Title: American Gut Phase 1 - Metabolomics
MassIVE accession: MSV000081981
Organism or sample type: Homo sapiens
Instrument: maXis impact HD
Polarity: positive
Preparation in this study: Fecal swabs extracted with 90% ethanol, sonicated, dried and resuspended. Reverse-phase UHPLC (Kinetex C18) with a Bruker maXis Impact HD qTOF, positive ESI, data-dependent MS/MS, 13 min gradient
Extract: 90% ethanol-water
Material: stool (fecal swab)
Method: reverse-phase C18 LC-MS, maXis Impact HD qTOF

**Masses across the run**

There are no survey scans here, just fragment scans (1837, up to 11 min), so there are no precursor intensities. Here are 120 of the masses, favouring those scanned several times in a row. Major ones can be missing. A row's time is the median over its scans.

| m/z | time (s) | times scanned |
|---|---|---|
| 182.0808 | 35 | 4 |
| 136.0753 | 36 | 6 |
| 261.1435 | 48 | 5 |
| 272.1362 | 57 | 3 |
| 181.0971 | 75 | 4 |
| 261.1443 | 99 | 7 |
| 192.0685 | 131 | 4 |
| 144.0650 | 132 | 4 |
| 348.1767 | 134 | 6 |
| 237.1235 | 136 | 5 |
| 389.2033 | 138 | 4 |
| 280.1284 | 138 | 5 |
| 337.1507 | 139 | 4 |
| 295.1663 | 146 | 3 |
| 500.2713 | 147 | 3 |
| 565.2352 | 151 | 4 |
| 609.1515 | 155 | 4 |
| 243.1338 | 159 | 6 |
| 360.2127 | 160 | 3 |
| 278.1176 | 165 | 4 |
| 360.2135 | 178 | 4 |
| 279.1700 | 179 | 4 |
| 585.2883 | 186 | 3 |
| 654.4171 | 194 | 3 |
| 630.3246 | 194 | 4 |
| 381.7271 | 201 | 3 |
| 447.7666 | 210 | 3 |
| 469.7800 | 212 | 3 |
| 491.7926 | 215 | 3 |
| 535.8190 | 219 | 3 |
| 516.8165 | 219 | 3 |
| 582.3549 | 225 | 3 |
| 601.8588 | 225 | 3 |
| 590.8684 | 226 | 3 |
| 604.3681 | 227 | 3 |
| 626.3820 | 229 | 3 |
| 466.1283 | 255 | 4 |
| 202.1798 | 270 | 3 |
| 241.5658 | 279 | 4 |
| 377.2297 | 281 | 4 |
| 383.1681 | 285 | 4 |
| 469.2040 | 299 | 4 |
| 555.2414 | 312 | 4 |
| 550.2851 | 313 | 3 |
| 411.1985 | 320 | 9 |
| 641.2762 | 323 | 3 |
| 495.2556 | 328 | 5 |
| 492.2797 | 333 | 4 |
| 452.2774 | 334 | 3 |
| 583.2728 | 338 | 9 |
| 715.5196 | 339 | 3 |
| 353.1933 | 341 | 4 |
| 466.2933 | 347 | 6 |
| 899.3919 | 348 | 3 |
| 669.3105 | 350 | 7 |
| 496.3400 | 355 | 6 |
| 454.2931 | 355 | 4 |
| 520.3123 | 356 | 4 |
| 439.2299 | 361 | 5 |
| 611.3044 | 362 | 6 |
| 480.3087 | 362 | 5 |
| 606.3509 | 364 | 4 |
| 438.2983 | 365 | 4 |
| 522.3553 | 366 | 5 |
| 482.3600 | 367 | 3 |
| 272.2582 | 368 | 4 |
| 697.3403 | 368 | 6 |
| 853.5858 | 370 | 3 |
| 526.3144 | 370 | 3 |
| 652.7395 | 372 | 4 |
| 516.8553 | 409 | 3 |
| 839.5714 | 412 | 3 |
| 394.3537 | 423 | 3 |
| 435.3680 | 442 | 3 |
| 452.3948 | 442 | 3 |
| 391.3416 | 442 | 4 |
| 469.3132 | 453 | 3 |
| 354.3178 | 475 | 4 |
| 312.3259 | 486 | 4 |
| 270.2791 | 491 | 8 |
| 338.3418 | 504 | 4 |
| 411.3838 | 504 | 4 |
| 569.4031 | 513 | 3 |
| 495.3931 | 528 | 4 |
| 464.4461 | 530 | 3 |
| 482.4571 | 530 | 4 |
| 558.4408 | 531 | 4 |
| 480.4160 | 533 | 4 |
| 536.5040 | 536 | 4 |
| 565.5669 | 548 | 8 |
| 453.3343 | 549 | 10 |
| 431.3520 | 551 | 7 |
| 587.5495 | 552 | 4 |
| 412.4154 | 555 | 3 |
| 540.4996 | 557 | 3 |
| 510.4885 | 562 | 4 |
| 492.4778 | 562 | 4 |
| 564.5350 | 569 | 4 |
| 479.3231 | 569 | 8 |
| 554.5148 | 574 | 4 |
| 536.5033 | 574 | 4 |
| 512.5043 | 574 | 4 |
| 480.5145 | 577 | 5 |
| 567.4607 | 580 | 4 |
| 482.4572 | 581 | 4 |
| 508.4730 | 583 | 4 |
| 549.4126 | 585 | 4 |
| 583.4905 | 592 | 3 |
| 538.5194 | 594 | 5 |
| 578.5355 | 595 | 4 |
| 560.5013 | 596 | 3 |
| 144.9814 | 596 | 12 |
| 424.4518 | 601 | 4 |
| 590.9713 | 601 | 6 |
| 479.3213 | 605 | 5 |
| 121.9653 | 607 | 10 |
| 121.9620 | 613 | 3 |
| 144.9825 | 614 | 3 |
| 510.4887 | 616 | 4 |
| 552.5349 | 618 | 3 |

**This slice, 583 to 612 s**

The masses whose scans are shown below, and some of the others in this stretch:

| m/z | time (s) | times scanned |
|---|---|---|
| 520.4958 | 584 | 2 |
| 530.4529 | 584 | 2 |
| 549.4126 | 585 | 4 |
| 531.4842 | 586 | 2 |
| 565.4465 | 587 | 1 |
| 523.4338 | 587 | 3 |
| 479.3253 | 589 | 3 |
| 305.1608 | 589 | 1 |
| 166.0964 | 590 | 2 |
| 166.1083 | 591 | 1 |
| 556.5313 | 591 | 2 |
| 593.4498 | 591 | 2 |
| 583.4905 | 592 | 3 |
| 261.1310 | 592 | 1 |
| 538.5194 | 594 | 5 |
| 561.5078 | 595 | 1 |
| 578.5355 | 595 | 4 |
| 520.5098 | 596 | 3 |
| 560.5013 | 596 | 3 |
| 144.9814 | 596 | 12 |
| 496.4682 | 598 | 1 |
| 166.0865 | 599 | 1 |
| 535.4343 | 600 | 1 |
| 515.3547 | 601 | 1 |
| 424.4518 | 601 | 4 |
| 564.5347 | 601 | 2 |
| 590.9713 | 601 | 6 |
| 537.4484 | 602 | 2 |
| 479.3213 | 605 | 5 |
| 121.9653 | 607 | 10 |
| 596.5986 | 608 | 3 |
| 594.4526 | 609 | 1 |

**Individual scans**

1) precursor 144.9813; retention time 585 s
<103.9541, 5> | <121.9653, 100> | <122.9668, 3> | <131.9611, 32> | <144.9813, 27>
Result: Likely inorganic or metal-containing ion. (p = 0.80)

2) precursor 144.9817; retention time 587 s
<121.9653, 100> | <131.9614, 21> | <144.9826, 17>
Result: Likely inorganic or metal-containing ion. (p = 0.80)

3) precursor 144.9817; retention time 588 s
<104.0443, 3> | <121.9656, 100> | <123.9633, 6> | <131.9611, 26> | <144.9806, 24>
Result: Likely inorganic or metal-containing ion. (p = 0.80)

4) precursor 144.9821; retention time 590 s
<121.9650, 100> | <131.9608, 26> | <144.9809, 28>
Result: Likely inorganic or metal-containing ion. (p = 0.80)

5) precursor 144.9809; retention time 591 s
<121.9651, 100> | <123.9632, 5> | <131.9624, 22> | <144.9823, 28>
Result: Likely inorganic or metal-containing ion. (p = 0.80)

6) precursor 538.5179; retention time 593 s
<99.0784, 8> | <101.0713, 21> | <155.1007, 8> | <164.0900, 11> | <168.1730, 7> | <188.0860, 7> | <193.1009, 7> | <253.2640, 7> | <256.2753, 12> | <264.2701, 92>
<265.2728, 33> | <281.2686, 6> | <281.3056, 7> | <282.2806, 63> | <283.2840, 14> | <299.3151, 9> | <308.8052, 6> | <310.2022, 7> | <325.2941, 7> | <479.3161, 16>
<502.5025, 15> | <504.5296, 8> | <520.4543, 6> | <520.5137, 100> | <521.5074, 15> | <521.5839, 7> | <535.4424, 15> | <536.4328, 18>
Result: [M+H]+ of Cer 18:1;O2/16:0, C34H67NO3 (rule-based lipid annotation). Double-bond positions are not determined.

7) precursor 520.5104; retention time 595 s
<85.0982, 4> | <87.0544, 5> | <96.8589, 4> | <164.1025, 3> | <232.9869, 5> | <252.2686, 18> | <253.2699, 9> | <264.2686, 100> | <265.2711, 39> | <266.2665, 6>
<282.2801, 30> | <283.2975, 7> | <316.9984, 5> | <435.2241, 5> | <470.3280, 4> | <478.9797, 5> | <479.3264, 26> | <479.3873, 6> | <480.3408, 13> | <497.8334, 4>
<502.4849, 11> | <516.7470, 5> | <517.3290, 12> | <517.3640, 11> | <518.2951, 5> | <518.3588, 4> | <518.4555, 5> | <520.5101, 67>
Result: Elutes with scan 6, and the two masses fit one molecule, C34H67NO3, as [M+H]+ there and [M+H-H2O]+ here. The ion is then C34H66NO2+.

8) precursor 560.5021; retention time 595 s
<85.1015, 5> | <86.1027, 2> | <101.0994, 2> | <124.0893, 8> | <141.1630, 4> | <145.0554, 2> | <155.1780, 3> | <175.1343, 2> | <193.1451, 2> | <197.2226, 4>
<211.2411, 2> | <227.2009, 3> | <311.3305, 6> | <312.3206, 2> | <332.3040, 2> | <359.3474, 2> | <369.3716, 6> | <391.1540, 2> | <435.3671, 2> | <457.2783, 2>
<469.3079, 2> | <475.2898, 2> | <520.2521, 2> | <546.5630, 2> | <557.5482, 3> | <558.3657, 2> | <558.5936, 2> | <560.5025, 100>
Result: Elutes with scan 6, and the two masses fit one molecule, C34H67NO3, as [M+H]+ there and [M+Na]+ here. From this scan alone: Composition C36H66NO3+; not identified further. This scan alone may not settle the call.

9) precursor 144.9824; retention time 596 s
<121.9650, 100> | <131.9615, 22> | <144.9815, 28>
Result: Likely inorganic or metal-containing ion. (p = 0.80)

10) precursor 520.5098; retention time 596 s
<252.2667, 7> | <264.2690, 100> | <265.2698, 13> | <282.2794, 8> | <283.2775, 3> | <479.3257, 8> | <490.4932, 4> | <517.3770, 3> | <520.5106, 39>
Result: Comes out with scan 6, and together they fit one molecule, C34H67NO3, as [M+H]+ there and [M+H-H2O]+ here. The ion is then C34H66NO2+.
Fragment ions: 252.2667 = C17H34N+; 264.2690 = C18H34N+; 282.2794 = C18H36NO+; 520.5106 = precursor

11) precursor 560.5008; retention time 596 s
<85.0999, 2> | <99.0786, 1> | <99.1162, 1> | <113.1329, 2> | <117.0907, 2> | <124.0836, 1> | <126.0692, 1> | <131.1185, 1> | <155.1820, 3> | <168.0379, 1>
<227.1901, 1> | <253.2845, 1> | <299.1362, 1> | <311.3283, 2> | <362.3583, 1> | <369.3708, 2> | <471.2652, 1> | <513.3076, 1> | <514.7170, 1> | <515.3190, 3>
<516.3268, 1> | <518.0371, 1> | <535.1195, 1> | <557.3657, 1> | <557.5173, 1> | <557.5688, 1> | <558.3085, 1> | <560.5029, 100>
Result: Comes out with scan 6, and together they fit one molecule, C34H67NO3, as [M+H]+ there and [M+Na]+ here. Going by this scan only: Best ion formula, uncertain: C36H66NO3+. This scan alone may not settle the call.

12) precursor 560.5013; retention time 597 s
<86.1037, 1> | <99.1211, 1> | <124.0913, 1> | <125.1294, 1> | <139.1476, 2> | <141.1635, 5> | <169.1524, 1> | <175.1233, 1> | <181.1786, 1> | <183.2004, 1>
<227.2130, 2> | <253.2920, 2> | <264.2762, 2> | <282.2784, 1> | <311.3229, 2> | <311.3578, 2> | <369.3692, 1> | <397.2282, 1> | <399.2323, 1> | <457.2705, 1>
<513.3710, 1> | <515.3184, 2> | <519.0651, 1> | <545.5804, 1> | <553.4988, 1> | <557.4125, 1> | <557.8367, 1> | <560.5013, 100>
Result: Comes out with scan 6, and the two masses fit one molecule, C34H67NO3, as [M+H]+ there and [M+Na]+ here. Without that clue: Best ion formula, uncertain: C36H66NO3+. This scan alone may not settle the call.

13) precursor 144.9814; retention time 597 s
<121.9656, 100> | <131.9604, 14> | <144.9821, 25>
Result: Likely inorganic or metal-containing ion. (p = 0.80)

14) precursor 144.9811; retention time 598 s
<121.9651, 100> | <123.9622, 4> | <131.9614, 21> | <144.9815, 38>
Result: Likely inorganic or metal-containing ion. (p = 0.80)

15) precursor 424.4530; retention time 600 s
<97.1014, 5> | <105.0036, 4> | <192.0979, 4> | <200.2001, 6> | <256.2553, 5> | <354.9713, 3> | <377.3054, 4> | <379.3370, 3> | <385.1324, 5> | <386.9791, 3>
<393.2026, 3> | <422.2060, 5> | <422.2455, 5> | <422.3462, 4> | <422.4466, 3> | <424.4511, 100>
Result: Best ion formula, uncertain: C28H58NO+. This scan alone may not settle the call.

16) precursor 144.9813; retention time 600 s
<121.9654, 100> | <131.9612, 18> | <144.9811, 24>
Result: Likely inorganic or metal-containing ion. (p = 0.80)

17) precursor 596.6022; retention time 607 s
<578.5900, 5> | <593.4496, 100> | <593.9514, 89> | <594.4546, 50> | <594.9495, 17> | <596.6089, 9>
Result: Best ion formula, uncertain: C38H78NO3+. Much of the strong signal is not assigned to this ion.

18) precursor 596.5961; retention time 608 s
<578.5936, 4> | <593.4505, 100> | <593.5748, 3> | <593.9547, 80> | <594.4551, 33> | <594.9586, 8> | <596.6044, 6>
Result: Best ion formula, uncertain: C38H78NO3+. Much of the strong signal is not assigned to this ion.

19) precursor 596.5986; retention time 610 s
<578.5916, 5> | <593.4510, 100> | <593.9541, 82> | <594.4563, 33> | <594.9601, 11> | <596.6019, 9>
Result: Best ion formula, uncertain: C38H78NO3+. Much of the strong signal is not assigned to this ion.

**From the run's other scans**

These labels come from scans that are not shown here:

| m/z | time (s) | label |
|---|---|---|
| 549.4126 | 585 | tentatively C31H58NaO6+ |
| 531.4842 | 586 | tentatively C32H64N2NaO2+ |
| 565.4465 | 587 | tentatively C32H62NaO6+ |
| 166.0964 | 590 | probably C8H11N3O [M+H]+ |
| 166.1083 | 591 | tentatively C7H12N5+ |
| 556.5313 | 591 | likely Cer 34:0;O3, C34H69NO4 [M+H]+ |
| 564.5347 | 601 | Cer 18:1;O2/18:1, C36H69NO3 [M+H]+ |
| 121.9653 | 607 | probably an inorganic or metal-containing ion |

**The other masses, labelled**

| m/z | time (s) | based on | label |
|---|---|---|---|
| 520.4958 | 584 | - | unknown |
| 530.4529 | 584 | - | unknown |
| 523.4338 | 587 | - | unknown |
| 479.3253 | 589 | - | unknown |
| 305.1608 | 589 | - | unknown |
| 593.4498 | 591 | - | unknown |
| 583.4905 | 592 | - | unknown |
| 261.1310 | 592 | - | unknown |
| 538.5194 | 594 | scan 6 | Cer 18:1;O2/16:0, C34H67NO3 [M+H]+ |
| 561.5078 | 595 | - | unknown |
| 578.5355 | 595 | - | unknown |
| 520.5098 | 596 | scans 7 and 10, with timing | probably [M+H-H2O]+ of the molecule that gives 538.5194 (Cer 18:1;O2/16:0) |
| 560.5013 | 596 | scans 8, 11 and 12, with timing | probably C36H66NO3+, though it may just be [M+Na]+ of the molecule that gives 538.5194 (Cer 18:1;O2/16:0) |
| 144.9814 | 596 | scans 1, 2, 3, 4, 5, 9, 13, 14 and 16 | probably an inorganic or metal-containing ion |
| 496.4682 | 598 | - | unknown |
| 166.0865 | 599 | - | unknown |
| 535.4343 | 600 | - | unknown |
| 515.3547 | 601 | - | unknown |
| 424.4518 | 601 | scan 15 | tentatively C28H58NO+ |
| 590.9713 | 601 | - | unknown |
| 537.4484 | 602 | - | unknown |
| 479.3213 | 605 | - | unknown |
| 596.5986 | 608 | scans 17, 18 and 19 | tentatively C38H78NO3+ (the spectrum may be mixed) |
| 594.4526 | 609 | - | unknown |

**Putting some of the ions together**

- At 594 s, 2 masses probably come from one molecule, Cer 18:1;O2/16:0 (C34H67NO3): 538.5194 [M+H]+ and 520.5098 [M+H-H2O]+.